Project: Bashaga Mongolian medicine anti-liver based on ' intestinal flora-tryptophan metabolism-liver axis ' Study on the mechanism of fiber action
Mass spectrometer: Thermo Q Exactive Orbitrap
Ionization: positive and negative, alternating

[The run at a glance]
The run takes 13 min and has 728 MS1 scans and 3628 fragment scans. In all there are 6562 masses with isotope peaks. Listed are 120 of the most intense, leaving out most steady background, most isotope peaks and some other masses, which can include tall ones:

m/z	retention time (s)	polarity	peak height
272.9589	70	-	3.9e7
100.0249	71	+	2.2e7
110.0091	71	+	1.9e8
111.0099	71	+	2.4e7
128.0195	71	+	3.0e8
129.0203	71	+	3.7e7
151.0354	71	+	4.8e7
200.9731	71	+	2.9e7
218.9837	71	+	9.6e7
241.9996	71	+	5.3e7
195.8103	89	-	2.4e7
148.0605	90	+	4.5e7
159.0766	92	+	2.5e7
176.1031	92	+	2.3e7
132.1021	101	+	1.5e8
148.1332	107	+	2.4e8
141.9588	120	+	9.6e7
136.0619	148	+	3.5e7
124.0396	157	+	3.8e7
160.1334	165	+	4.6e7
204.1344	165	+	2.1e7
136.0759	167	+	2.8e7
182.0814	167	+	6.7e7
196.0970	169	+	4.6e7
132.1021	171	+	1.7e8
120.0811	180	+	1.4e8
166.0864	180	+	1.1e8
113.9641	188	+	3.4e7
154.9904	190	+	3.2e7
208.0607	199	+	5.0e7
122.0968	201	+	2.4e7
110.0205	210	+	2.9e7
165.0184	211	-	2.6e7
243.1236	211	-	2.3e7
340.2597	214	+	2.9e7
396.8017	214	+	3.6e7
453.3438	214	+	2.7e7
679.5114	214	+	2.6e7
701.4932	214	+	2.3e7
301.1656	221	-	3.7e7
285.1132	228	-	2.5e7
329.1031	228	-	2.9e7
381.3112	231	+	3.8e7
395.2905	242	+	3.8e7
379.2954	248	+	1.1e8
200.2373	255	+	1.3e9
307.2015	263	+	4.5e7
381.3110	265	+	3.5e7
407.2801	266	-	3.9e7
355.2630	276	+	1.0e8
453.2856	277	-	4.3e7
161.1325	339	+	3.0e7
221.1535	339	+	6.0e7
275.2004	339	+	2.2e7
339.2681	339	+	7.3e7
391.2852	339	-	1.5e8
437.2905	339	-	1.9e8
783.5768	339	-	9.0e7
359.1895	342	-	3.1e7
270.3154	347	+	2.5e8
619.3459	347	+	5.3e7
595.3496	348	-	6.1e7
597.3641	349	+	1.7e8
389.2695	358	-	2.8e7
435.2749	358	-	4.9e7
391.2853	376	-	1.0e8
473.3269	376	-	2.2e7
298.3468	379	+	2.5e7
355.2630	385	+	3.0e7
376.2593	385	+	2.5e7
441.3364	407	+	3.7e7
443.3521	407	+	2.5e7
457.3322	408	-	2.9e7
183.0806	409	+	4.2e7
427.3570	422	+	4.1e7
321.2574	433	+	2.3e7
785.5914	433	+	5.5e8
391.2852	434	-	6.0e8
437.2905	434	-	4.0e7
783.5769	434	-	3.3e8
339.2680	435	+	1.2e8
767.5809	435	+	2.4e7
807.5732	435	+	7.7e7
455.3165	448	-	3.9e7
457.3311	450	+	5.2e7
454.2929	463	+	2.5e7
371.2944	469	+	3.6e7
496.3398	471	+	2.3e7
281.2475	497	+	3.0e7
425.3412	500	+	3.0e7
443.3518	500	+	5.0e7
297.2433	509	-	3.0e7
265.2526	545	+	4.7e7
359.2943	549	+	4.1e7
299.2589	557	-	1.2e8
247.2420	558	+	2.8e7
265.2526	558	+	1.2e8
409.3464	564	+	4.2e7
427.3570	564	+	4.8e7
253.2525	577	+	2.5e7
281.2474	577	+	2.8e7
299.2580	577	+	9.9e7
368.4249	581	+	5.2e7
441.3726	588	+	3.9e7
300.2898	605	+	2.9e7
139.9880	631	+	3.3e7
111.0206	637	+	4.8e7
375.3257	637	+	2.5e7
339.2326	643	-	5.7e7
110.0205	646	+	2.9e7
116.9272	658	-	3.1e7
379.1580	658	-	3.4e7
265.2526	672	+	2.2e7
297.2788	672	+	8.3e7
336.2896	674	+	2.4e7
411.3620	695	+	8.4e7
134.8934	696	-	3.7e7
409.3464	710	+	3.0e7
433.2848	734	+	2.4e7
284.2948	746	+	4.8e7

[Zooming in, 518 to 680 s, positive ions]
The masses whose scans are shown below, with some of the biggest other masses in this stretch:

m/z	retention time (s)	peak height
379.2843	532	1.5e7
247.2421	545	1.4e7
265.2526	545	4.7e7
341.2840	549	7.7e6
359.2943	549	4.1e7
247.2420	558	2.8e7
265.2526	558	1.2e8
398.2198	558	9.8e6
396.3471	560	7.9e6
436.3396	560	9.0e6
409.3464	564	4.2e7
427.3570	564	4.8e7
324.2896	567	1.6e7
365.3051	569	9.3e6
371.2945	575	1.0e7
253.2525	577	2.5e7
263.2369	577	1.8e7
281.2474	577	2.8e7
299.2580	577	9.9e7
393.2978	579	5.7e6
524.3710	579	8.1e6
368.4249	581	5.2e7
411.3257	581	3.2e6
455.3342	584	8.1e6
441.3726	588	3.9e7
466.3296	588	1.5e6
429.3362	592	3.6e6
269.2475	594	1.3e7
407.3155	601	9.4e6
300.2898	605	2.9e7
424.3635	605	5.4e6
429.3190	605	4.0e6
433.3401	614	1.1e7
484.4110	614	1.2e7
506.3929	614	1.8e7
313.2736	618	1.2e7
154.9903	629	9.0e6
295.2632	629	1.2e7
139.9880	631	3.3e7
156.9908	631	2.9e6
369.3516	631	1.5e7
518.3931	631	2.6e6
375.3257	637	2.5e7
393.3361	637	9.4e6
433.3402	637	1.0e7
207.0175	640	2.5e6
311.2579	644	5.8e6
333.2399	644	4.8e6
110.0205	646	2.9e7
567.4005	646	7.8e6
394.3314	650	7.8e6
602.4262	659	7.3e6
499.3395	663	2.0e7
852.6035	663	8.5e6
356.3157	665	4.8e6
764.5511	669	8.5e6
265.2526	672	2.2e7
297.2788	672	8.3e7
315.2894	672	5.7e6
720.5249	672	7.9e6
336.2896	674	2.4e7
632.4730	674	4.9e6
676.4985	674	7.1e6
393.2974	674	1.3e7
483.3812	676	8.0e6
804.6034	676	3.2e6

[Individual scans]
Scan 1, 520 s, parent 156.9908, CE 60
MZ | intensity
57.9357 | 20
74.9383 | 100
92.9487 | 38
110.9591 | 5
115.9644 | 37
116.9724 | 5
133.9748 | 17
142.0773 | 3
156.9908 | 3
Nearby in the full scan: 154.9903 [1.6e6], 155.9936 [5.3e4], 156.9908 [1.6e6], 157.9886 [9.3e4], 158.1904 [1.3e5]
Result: Reads as inorganic or metal-containing ion. Estimated probability 0.80.

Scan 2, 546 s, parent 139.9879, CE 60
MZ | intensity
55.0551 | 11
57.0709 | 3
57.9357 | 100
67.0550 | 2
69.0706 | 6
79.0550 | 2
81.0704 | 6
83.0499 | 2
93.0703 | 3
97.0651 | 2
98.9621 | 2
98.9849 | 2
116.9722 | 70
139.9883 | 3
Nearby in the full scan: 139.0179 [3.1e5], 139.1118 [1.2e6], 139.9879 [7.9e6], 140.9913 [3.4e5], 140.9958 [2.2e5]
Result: Reads as inorganic or metal-containing ion. Estimated probability 0.80.

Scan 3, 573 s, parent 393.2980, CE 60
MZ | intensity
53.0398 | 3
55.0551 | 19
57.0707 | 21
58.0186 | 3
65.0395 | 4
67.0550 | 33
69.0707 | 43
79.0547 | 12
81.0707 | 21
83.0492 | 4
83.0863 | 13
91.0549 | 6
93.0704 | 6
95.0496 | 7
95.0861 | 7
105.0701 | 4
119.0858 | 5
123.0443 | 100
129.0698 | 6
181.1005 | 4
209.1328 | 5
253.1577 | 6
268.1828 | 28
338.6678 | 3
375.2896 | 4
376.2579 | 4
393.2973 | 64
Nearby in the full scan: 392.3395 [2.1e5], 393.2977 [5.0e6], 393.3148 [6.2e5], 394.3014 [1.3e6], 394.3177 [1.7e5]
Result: Tentatively Di(2-ethylhexyl) adipate, CCCCC(CC)COC(=O)CCCCC(=O)OCC(CC)CCCC or a related isomer (C22H42O4, [M+Na]+). This ion alone may not settle the call. Estimated probability 0.57.
Assigned peaks: 55.0551: C4H7+; 57.0707: C4H9+; 67.0550: C5H7+; 69.0707: C5H9+; 79.0547: C6H7+; 81.0707: C6H9+; 83.0863: C6H11+; 91.0549: C7H7+; 93.0704: C7H9+; 95.0496: C6H7O+; 95.0861: C7H11+; 105.0701: C8H9+; 119.0858: C9H11+; 123.0443: C7H7O2+; 129.0698: C10H9+; 393.2973: precursor

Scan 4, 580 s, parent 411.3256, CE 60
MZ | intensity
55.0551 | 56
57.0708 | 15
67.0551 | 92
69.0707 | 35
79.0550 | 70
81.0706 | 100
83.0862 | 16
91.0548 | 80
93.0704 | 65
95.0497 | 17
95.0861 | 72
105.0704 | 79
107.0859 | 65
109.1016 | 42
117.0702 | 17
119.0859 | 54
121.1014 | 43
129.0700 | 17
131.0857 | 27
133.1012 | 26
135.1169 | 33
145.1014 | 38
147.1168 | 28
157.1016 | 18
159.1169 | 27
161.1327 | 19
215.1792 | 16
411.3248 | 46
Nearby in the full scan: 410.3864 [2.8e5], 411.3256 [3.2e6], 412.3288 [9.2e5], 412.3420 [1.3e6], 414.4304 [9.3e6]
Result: Low-mass fragments fit 157.1016 C12H13+, 145.1014 C11H13+, 131.0857 C10H11+, 129.0700 C10H9+, 121.1014 C9H13+, 119.0859 C9H11+, 117.0702 C9H9+, 109.1016 C8H13+, 107.0859 C8H11+, 105.0704 C8H9+, 95.0861 C7H11+, 95.0497 C6H7O+, 93.0704 C7H9+, 91.0548 C7H7+, 83.0862 C6H11+, 81.0706 C6H9+, 79.0550 C6H7+. Commonly read as 91.0548 (benzyl or tropylium), though other structures fit.

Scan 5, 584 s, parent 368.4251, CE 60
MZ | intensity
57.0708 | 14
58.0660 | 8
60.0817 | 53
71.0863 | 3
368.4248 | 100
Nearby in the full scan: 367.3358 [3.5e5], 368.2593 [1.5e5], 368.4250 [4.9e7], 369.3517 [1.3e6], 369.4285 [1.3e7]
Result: Tentatively docosyl(trimethyl)azanium, CCCCCCCCCCCCCCCCCCCCCC[N+](C)(C)C or a related isomer (C25H54N, [M]+). Estimated probability 0.53. Class: Organonitrogen compounds.
Candidates for C25H54N [M]+, with the chance of each: docosyl(trimethyl)azanium, CCCCCCCCCCCCCCCCCCCCCC[N+](C)(C)C 0.46; not listed 0.54
Assigned peaks: 57.0708: C4H9+; 58.0660: C3H8N+; 60.0817: C3H10N+; 71.0863: C5H11+; 368.4248: precursor

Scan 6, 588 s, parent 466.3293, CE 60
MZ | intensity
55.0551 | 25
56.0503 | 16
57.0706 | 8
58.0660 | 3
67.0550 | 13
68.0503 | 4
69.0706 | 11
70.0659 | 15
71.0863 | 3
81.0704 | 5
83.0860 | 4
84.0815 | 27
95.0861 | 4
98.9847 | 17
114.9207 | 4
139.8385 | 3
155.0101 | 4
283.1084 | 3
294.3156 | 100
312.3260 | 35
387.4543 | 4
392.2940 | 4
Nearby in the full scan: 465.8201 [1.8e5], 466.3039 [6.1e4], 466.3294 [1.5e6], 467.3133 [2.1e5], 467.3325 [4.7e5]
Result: Ion formula C23H49NO6P+; adduct and structure open.

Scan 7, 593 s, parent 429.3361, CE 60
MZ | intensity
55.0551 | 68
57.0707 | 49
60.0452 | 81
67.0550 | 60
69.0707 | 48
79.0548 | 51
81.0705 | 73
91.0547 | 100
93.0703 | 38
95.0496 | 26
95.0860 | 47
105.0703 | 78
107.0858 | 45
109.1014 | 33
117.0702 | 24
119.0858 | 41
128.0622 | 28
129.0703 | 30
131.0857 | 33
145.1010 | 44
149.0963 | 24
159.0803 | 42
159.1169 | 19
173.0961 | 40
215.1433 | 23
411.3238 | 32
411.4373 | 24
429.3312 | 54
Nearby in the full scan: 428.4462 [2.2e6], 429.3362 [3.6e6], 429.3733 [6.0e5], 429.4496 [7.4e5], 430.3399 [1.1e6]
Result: Low-mass fragments fit 131.0857 C10H11+, 129.0703 C10H9+, 119.0858 C9H11+, 117.0702 C9H9+, 109.1014 C8H13+, 107.0858 C8H11+, 105.0703 C8H9+, 95.0860 C7H11+, 95.0496 C6H7O+, 93.0703 C7H9+, 91.0547 C7H7+, 81.0705 C6H9+, 79.0548 C6H7+, 69.0707 C5H9+, 67.0550 C5H7+. Commonly read as 91.0547 (benzyl or tropylium), though other structures fit.

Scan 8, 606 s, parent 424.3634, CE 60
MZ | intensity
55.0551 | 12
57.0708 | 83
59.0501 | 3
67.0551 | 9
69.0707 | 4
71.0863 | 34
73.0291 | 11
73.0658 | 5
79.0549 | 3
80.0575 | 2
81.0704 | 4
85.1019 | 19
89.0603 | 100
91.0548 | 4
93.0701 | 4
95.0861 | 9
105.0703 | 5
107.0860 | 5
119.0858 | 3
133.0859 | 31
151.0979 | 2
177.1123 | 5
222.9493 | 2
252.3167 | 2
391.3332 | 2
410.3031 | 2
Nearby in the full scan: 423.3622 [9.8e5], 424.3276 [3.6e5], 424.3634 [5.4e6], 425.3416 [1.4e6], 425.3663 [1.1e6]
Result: Tentatively Laureth-5, CCCCCCCCCCCCOCCOCCOCCOCCOCCO or a related isomer (C22H46O6, [M+NH4]+). Estimated probability 0.65. Class: Organooxygen compounds.
Assigned peaks: 55.0551: C4H7+; 57.0708: C4H9+; 67.0551: C5H7+; 69.0707: C5H9+; 71.0863: C5H11+; 73.0291: C3H5O2+; 73.0658: C4H9O+; 81.0704: C6H9+; 85.1019: C6H13+; 95.0861: C7H11+; 105.0703: C8H9+; 107.0860: C8H11+

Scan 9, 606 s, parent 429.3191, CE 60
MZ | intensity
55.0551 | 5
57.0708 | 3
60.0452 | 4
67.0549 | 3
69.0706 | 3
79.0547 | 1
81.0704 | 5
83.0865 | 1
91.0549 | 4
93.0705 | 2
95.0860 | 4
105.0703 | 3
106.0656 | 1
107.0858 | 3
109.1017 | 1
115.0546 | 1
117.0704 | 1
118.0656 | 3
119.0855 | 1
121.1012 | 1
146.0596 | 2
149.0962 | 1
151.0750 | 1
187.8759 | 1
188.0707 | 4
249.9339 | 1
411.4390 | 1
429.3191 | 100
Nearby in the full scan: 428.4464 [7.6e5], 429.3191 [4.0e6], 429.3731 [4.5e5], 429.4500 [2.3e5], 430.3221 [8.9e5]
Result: Appears at about the same time as scan 8, and the two masses fit one molecule, C22H46O6, as [M+NH4]+ there and [M+Na]+ here. Likely Laureth-5, CCCCCCCCCCCCOCCOCCOCCOCCOCCO or a close isomer (C22H46O6, [M+Na]+). Estimated probability 0.72. Class: Organooxygen compounds. This ion alone may not settle the call.
Assigned peaks: 55.0551: C4H7+; 57.0708: C4H9+; 67.0549: C5H7+; 69.0706: C5H9+; 79.0547: C6H7+; 81.0704: C6H9+; 83.0865: C6H11+; 91.0549: C7H7+; 93.0705: C7H9+; 95.0860: C7H11+; 105.0703: C8H9+; 107.0858: C8H11+; 109.1017: C8H13+; 115.0546: C9H7+; 117.0704: C9H9+; 119.0855: C9H11+; 121.1012: C9H13+; 149.0962: C10H13O+; 429.3191: precursor

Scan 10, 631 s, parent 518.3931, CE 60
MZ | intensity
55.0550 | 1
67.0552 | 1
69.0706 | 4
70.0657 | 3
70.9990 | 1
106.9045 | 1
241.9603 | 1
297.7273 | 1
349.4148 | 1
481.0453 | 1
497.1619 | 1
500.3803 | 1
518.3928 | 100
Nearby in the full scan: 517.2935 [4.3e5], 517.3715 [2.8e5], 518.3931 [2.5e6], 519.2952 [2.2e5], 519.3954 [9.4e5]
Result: Low-mass fragments fit 70.0657 C4H8N+, 69.0706 C5H9+. Commonly read as 70.0657 (proline immonium), though other structures fit.

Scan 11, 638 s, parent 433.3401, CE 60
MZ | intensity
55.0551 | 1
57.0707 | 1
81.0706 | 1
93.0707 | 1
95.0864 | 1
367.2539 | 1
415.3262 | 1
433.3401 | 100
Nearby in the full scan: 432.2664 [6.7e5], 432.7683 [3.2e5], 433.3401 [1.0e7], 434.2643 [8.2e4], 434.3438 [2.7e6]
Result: Ion formula C24H46N2NaO3+; adduct and structure open. This ion alone may not settle the call. Estimated probability 0.96.
Assigned peaks: 55.0551: C4H7+; 57.0707: C4H9+; 81.0706: C6H9+; 93.0707: C7H9+; 95.0864: C7H11+; 433.3401: precursor

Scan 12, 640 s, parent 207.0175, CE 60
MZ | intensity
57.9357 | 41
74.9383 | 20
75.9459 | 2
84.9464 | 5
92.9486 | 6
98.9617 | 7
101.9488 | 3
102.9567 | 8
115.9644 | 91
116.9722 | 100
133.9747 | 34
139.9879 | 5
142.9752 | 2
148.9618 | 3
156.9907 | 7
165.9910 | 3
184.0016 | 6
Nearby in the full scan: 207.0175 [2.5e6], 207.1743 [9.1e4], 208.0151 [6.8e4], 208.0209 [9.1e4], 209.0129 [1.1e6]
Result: Reads as inorganic or metal-containing ion. Estimated probability 0.80.

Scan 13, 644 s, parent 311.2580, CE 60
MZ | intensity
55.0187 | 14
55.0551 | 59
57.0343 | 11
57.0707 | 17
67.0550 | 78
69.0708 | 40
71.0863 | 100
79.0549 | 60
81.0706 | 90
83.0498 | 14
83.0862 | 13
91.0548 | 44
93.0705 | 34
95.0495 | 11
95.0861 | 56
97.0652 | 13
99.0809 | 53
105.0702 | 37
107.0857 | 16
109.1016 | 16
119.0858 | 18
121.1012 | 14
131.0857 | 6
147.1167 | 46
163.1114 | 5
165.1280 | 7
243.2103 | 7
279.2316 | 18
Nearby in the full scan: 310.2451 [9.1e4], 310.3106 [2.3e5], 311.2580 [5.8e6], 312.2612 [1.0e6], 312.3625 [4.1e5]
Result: A weak lead: FA 18:2;O methyl ester, C19H34O3, [M+H]+. Estimated probability 0.52.
Assigned peaks: 55.0187: C3H3O+; 55.0551: C4H7+; 57.0343: C3H5O+; 57.0707: C4H9+; 67.0550: C5H7+; 69.0708: C5H9+; 71.0863: C5H11+; 79.0549: C6H7+; 81.0706: C6H9+; 83.0498: C5H7O+; 83.0862: C6H11+; 91.0548: C7H7+; 93.0705: C7H9+; 95.0495: C6H7O+; 95.0861: C7H11+; 97.0652: C6H9O+; 99.0809: C6H11O+; 105.0702: C8H9+; 107.0857: C8H11+; 109.1016: C8H13+; 119.0858: C9H11+; 121.1012: C9H13+; 131.0857: C10H11+; 147.1167: C11H15+; 165.1280: C11H17O+

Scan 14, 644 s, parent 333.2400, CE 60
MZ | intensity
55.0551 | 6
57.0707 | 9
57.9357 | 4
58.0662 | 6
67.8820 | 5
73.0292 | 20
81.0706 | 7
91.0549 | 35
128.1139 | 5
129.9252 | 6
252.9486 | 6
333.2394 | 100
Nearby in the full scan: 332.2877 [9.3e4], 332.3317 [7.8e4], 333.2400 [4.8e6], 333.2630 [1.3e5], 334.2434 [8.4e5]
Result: Elutes with scan 13, and the two masses fit one molecule, C19H34O3, as [M+H]+ there and [M+Na]+ here. Without that clue: Low-mass fragments fit 91.0549 C7H7+, 81.0706 C6H9+, 73.0292 C3H5O2+. Commonly read as 91.0549 (benzyl or tropylium), though other structures fit.

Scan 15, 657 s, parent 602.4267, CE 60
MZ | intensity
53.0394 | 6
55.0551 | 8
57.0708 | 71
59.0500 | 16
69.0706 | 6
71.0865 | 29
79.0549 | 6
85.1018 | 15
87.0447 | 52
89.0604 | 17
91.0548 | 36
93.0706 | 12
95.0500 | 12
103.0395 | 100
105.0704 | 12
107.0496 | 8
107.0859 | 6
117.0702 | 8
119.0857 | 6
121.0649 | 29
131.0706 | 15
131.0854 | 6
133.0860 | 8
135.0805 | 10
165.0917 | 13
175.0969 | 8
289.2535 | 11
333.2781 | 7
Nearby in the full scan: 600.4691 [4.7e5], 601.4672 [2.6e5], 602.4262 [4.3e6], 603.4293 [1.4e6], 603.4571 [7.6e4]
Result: C32H60NO9+; most likely C32H56O9 as [M+NH4]+. No structure assigned. Estimated probability 0.95.
Candidates for C32H56O9 [M+NH4]+, with the chance of each: CCCCCCCCCCCCc1ccc(OCCOCCOCCOCCOCCOCCOCC(=O)O)cc1 (in silico) 0.19; CCCCCCCCCCc1ccc(OCCOCCOCCOCCOCCOCCOCCC(=O)OC)cc1 (in silico) 0.03; not listed 0.78
Assigned peaks: 53.0394: C4H5+; 55.0551: C4H7+; 57.0708: C4H9+; 59.0500: C3H7O+; 69.0706: C5H9+; 71.0865: C5H11+; 79.0549: C6H7+; 85.1018: C6H13+; 87.0447: C4H7O2+; 91.0548: C7H7+; 93.0706: C7H9+; 95.0500: C6H7O+; 103.0395: C4H7O3+; 105.0704: C8H9+; 107.0496: C7H7O+; 107.0859: C8H11+; 117.0702: C9H9+; 119.0857: C9H11+; 121.0649: C8H9O+; 131.0706: C6H11O3+; 131.0854: C10H11+; 135.0805: C9H11O+; 165.0917: C10H13O2+; 175.0969: C8H15O4+; 289.2535: C20H33O+

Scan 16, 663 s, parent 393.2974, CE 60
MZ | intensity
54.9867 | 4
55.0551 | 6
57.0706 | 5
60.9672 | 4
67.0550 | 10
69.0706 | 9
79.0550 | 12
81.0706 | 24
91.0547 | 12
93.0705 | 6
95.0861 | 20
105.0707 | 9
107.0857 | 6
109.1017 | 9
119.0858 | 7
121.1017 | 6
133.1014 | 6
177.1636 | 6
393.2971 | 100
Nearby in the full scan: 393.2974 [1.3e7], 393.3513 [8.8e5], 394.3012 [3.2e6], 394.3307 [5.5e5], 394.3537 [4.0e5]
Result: C22H42NaO4+; most likely C22H42O4 as [M+Na]+. No structure assigned. Estimated probability 0.96.
Candidates for C22H42O4 [M+Na]+, with the chance of each: Dioctyl adipate, CCCCCCCCOC(=O)CCCCC(=O)OCCCCCCCC 0.06; Di(2-ethylhexyl) adipate, CCCCC(CC)COC(=O)CCCCC(=O)OCC(CC)CCCC 0.04; not listed 0.90
Assigned peaks: 55.0551: C4H7+; 57.0706: C4H9+; 67.0550: C5H7+; 69.0706: C5H9+; 79.0550: C6H7+; 81.0706: C6H9+; 91.0547: C7H7+; 93.0705: C7H9+; 95.0861: C7H11+; 105.0707: C8H9+; 107.0857: C8H11+; 109.1017: C8H13+; 119.0858: C9H11+; 121.1017: C9H13+; 133.1014: C10H13+; 393.2971: precursor

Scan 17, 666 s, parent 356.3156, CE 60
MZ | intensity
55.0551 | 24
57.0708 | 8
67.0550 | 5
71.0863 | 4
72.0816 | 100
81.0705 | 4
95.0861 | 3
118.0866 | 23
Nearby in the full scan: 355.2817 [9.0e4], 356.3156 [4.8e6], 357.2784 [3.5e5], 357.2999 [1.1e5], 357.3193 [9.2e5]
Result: C21H42NO3+; most likely C21H41NO3 as [M+H]+. No structure assigned. Estimated probability 0.98. Class: Carboxylic acids and derivatives.
Assigned peaks: 55.0551: C4H7+; 57.0708: C4H9+; 67.0550: C5H7+; 72.0816: C4H10N+; 118.0866: C5H12NO2+

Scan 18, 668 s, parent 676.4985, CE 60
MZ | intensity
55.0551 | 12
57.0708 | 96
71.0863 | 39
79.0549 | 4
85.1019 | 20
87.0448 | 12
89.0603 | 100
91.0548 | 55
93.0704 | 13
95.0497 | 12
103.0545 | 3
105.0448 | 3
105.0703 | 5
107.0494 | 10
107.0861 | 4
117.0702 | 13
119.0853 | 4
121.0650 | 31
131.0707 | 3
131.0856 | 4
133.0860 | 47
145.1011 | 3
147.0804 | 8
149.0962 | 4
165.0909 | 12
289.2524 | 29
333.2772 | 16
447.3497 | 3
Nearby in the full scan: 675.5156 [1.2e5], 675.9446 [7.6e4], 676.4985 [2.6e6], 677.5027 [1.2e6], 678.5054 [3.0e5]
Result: C36H70NO10+; most likely C36H66O10 as [M+NH4]+. No structure assigned. Estimated probability 0.93. Class: Phenol ethers.
Candidates for C36H66O10 [M+NH4]+, with the chance of each: CCCCCCCCCCCCc1ccc(OCCOCCOCCOCCOCCOCCOCCOCCOCCO)cc1 0.47; CCCCCCCCCCc1ccc(OCCCCOCCOCCOCCOCCOCCOCCOCCOCCO)cc1 (in silico) 0.03; not listed 0.50
Assigned peaks: 55.0551: C4H7+; 57.0708: C4H9+; 71.0863: C5H11+; 85.1019: C6H13+; 87.0448: C4H7O2+; 91.0548: C7H7+; 93.0704: C7H9+; 95.0497: C6H7O+; 105.0703: C8H9+; 107.0494: C7H7O+; 117.0702: C9H9+; 121.0650: C8H9O+; 131.0856: C10H11+; 147.0804: C10H11O+; 149.0962: C10H13O+; 165.0909: C10H13O2+

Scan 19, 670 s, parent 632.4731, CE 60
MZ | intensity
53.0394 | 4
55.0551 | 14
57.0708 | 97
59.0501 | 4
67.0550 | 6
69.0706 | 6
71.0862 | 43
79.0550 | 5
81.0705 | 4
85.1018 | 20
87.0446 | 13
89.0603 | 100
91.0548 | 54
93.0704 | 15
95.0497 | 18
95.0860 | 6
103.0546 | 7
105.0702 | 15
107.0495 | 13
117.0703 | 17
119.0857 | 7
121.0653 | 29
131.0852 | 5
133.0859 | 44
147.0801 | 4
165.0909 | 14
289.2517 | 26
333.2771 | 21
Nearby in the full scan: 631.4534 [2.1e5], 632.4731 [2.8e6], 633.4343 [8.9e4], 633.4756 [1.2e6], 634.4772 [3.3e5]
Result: C34H66NO9+; most likely C34H62O9 as [M+NH4]+. No structure assigned. Estimated probability 0.95. Class: Phenol ethers.
Candidates for C34H62O9 [M+NH4]+, with the chance of each: CCCCCCCCCCCCc1ccc(OCCOCCOCCOCCOCCOCCOCCOCCO)cc1 (in silico) 0.15; CCCCCCCCCCc1ccc(OCCCCOCCOCCOCCOCCOCCOCCOCCO)cc1 (in silico) 0.03; not listed 0.82
Assigned peaks: 55.0551: C4H7+; 57.0708: C4H9+; 67.0550: C5H7+; 69.0706: C5H9+; 71.0862: C5H11+; 79.0550: C6H7+; 81.0705: C6H9+; 85.1018: C6H13+; 87.0446: C4H7O2+; 91.0548: C7H7+; 93.0704: C7H9+; 95.0497: C6H7O+; 95.0860: C7H11+; 103.0546: C8H7+; 105.0702: C8H9+; 107.0495: C7H7O+; 117.0703: C9H9+; 119.0857: C9H11+; 121.0653: C8H9O+; 131.0852: C10H11+; 165.0909: C10H13O2+

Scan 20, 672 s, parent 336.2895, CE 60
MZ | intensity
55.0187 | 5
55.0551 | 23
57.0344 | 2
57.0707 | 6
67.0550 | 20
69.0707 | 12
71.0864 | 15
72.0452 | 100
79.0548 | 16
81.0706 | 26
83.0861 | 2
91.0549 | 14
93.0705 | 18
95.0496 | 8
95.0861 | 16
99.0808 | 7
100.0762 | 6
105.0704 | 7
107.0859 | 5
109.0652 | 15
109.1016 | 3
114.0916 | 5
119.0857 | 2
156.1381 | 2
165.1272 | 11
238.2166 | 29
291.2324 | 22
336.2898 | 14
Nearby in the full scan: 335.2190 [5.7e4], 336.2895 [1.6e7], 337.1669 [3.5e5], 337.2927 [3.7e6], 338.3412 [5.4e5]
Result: Ion formula C21H38NO2+; adduct and structure open. Estimated probability 0.96.
Assigned peaks: 55.0187: C3H3O+; 55.0551: C4H7+; 57.0707: C4H9+; 67.0550: C5H7+; 69.0707: C5H9+; 71.0864: C5H11+; 72.0452: C3H6NO+; 79.0548: C6H7+; 81.0706: C6H9+; 91.0549: C7H7+; 93.0705: C7H9+; 95.0496: C6H7O+; 95.0861: C7H11+; 99.0808: C6H11O+; 100.0762: C5H10NO+; 105.0704: C8H9+; 107.0859: C8H11+; 109.0652: C7H9O+; 114.0916: C6H12NO+; 165.1272: C11H17O+; 291.2324: C19H31O2+; 336.2898: precursor

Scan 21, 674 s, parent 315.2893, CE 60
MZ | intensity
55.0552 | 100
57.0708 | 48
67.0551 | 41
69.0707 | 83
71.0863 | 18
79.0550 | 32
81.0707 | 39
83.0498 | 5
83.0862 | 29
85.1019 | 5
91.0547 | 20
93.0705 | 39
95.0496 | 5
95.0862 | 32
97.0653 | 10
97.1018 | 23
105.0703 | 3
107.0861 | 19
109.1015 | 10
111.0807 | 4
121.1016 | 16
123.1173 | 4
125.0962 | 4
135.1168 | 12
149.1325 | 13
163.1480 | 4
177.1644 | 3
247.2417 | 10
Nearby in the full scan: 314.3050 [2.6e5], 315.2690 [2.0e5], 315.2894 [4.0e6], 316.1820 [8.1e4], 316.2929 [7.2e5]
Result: C19H39O3+; most likely C19H38O3 as [M+H]+. No structure assigned. Estimated probability 0.99. Class: Fatty Acyls.
Candidates for C19H38O3 [M+H]+, with the chance of each: methyl (9R)-9-hydroxyoctadecanoate, CCCCCCCCCC(O)CCCCCCCC(=O)OC 0.05; methyl 11-hydroxyoctadecanoate, CCCCCCCC(O)CCCCCCCCCC(=O)OC 0.04; methyl 10-hydroxyoctadecanoate, CCCCCCCCC(O)CCCCCCCCC(=O)OC 0.04; methyl 8-hydroxyoctadecanoate, CCCCCCCCCCC(O)CCCCCCC(=O)OC 0.04; not listed 0.83
Assigned peaks: 55.0552: C4H7+; 57.0708: C4H9+; 67.0551: C5H7+; 69.0707: C5H9+; 71.0863: C5H11+; 79.0550: C6H7+; 81.0707: C6H9+; 83.0498: C5H7O+; 83.0862: C6H11+; 85.1019: C6H13+; 91.0547: C7H7+; 93.0705: C7H9+; 95.0496: C6H7O+; 95.0862: C7H11+; 97.0653: C6H9O+; 97.1018: C7H13+; 107.0861: C8H11+; 109.1015: C8H13+; 111.0807: C7H11O+; 121.1016: C9H13+; 135.1168: C10H15+; 149.1325: C11H17+; 163.1480: C12H19+

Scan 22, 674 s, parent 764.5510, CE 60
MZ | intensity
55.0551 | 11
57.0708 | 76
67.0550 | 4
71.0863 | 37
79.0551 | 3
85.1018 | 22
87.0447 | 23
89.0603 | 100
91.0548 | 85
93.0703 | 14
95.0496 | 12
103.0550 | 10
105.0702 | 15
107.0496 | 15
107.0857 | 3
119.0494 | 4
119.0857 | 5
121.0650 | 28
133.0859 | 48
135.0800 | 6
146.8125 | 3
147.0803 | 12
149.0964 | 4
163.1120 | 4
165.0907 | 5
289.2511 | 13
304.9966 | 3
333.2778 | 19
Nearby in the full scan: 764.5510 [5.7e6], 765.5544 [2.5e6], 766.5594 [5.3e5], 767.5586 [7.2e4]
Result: C40H78NO12+; most likely C40H74O12 as [M+NH4]+. No structure assigned. Estimated probability 0.90.
Candidates for C40H74O12 [M+NH4]+, with the chance of each: CCCCCCCCCCCCc1ccc(OCCOCCOCCOCCOCCOCCOCCOCCOCCOCCOCCO)cc1 (in silico) 0.15; not listed 0.85
Assigned peaks: 55.0551: C4H7+; 57.0708: C4H9+; 71.0863: C5H11+; 85.1018: C6H13+; 87.0447: C4H7O2+; 89.0603: C4H9O2+; 91.0548: C7H7+; 93.0703: C7H9+; 95.0496: C6H7O+; 103.0550: C8H7+; 105.0702: C8H9+; 107.0496: C7H7O+; 119.0857: C9H11+; 121.0650: C8H9O+; 133.0859: C6H13O3+; 147.0803: C10H11O+

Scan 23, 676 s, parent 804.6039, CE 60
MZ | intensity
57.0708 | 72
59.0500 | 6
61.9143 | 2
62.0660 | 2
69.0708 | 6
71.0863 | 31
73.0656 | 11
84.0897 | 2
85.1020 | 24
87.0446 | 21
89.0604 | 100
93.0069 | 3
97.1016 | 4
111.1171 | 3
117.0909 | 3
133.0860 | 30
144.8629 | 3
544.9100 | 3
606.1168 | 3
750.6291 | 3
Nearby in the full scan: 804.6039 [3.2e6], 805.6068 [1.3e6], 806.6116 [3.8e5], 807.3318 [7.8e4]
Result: Tentatively CCCCCCCCCCCCCCOCCOCCOCCOCCOCCOCCOCCOCCOCCOCCOCCOCCOCCO or a related isomer (C40H82O14, [M+NH4]+). Estimated probability 0.50. Class: Organooxygen compounds.
Assigned peaks: 57.0708: C4H9+; 59.0500: C3H7O+; 69.0708: C5H9+; 71.0863: C5H11+; 73.0656: C4H9O+; 85.1020: C6H13+; 87.0446: C4H7O2+; 89.0604: C4H9O2+; 133.0860: C6H13O3+

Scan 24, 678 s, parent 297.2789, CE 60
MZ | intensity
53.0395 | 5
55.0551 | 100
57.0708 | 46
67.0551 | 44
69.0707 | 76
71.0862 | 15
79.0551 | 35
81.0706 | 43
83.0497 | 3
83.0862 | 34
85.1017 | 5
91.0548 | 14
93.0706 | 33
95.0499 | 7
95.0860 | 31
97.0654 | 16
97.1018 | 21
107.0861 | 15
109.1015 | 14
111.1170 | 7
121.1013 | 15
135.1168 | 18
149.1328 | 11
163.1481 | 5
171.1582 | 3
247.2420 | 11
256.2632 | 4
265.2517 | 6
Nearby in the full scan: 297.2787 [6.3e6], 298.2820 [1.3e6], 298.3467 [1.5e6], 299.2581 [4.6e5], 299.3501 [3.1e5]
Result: Comes out with scan 21, and the two masses fit one molecule, C19H38O3, as [M+H]+ there and [M+H-H2O]+ here. From this scan alone: A weak lead: FA 18:1 methyl ester, C19H36O2, [M+H]+. Estimated probability 0.63.
Assigned peaks: 53.0395: C4H5+; 55.0551: C4H7+; 57.0708: C4H9+; 67.0551: C5H7+; 69.0707: C5H9+; 71.0862: C5H11+; 79.0551: C6H7+; 81.0706: C6H9+; 83.0862: C6H11+; 85.1017: C6H13+; 91.0548: C7H7+; 93.0706: C7H9+; 95.0499: C6H7O+; 95.0860: C7H11+; 97.0654: C6H9O+; 97.1018: C7H13+; 107.0861: C8H11+; 109.1015: C8H13+; 111.1170: C8H15+; 121.1013: C9H13+; 135.1168: C10H15+; 149.1328: C11H17+; 163.1481: C12H19+

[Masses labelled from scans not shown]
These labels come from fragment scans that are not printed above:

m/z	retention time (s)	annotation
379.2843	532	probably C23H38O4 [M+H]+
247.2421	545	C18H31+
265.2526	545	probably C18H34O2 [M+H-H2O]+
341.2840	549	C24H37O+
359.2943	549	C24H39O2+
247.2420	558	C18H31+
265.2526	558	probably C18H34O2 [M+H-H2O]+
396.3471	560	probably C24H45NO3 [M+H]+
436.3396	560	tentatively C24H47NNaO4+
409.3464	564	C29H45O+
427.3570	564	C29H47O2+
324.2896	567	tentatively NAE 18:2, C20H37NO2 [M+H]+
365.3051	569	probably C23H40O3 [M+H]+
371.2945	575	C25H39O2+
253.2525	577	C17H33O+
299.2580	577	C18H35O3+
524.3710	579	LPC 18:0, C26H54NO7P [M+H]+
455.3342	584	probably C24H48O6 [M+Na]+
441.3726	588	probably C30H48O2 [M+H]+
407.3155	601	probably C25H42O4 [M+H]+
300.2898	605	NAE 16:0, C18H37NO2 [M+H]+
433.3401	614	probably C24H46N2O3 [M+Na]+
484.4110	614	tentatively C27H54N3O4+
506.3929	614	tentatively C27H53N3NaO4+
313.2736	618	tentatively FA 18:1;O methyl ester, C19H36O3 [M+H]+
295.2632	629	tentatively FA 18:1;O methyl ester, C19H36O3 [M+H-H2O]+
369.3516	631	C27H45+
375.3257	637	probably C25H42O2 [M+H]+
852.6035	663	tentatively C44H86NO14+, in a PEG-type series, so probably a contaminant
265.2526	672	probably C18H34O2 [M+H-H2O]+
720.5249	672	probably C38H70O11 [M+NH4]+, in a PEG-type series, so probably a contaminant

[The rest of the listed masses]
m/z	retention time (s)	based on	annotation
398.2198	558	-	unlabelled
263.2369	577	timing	probably [M+H-2H2O]+ of the molecule that gives 299.2580 (C18H34O3)
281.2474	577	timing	probably [M+H-H2O]+ of the molecule that gives 299.2580 (C18H34O3)
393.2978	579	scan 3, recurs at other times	tentatively Di(2-ethylhexyl) adipate or an isomer, C22H42O4 [M+Na]+, usually a lab contaminant (perhaps background, or a peak's tail)
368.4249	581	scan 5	tentatively docosyl(trimethyl)azanium or an isomer, C25H54N [M]+, usually a lab contaminant
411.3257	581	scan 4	unlabelled
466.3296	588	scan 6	probably C23H49NO6P+
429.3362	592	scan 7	unlabelled
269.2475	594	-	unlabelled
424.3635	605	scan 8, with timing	probably [M+NH4]+ of the molecule that gives 429.3190 (likely Laureth-5 or an isomer), usually a lab contaminant
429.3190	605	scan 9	likely Laureth-5 or an isomer, C22H46O6 [M+Na]+, usually a lab contaminant
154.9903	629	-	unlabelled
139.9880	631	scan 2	probably an inorganic or metal-containing ion
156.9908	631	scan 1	probably an inorganic or metal-containing ion
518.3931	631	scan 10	unlabelled
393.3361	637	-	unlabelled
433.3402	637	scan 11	probably C24H46N2NaO3+
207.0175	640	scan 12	probably an inorganic or metal-containing ion
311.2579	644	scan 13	tentatively FA 18:2;O methyl ester, C19H34O3 [M+H]+
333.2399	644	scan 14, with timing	probably [M+Na]+ of the molecule that gives 311.2579 (tentatively FA 18:2;O methyl ester)
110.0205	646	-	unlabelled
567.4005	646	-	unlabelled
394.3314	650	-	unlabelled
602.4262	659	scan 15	probably C32H56O9 [M+NH4]+
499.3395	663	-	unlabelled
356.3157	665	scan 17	probably C21H41NO3 [M+H]+
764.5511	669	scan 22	probably C40H74O12 [M+NH4]+, in a PEG-type series, so probably a contaminant
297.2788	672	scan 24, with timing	tentatively FA 18:1 methyl ester, C19H36O2 [M+H]+, though it may just be [M+H-H2O]+ of the molecule that gives 315.2894 (C19H38O3)
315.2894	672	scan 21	probably C19H38O3 [M+H]+
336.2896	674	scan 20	C21H38NO2+
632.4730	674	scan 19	probably C34H62O9 [M+NH4]+, in a PEG-type series, so probably a contaminant
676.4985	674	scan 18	probably C36H66O10 [M+NH4]+, in a PEG-type series, so probably a contaminant
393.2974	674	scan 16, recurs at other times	probably C22H42O4 [M+Na]+ (perhaps background, or a peak's tail)
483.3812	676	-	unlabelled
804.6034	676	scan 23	tentatively CCCCCCCCCCCCCCOCCOCCOCCOCCOCCOCCOCCOCCOCCOCCOCCOCCOCCO or an isomer, C40H82O14 [M+NH4]+, usually a lab contaminant

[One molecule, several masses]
- At 577 s, 3 masses probably come from one molecule, C18H34O3: 299.2580 [M+H]+, 281.2474 [M+H-H2O]+ and 263.2369 [M+H-2H2O]+.
- At 605 s, 2 masses probably come from one molecule, likely Laureth-5 or an isomer (C22H46O6), usually a lab contaminant: 429.3190 [M+Na]+ and 424.3635 [M+NH4]+.
- At 644 s, 2 masses probably come from one molecule, tentatively FA 18:2;O methyl ester (C19H34O3): 311.2579 [M+H]+ and 333.2399 [M+Na]+.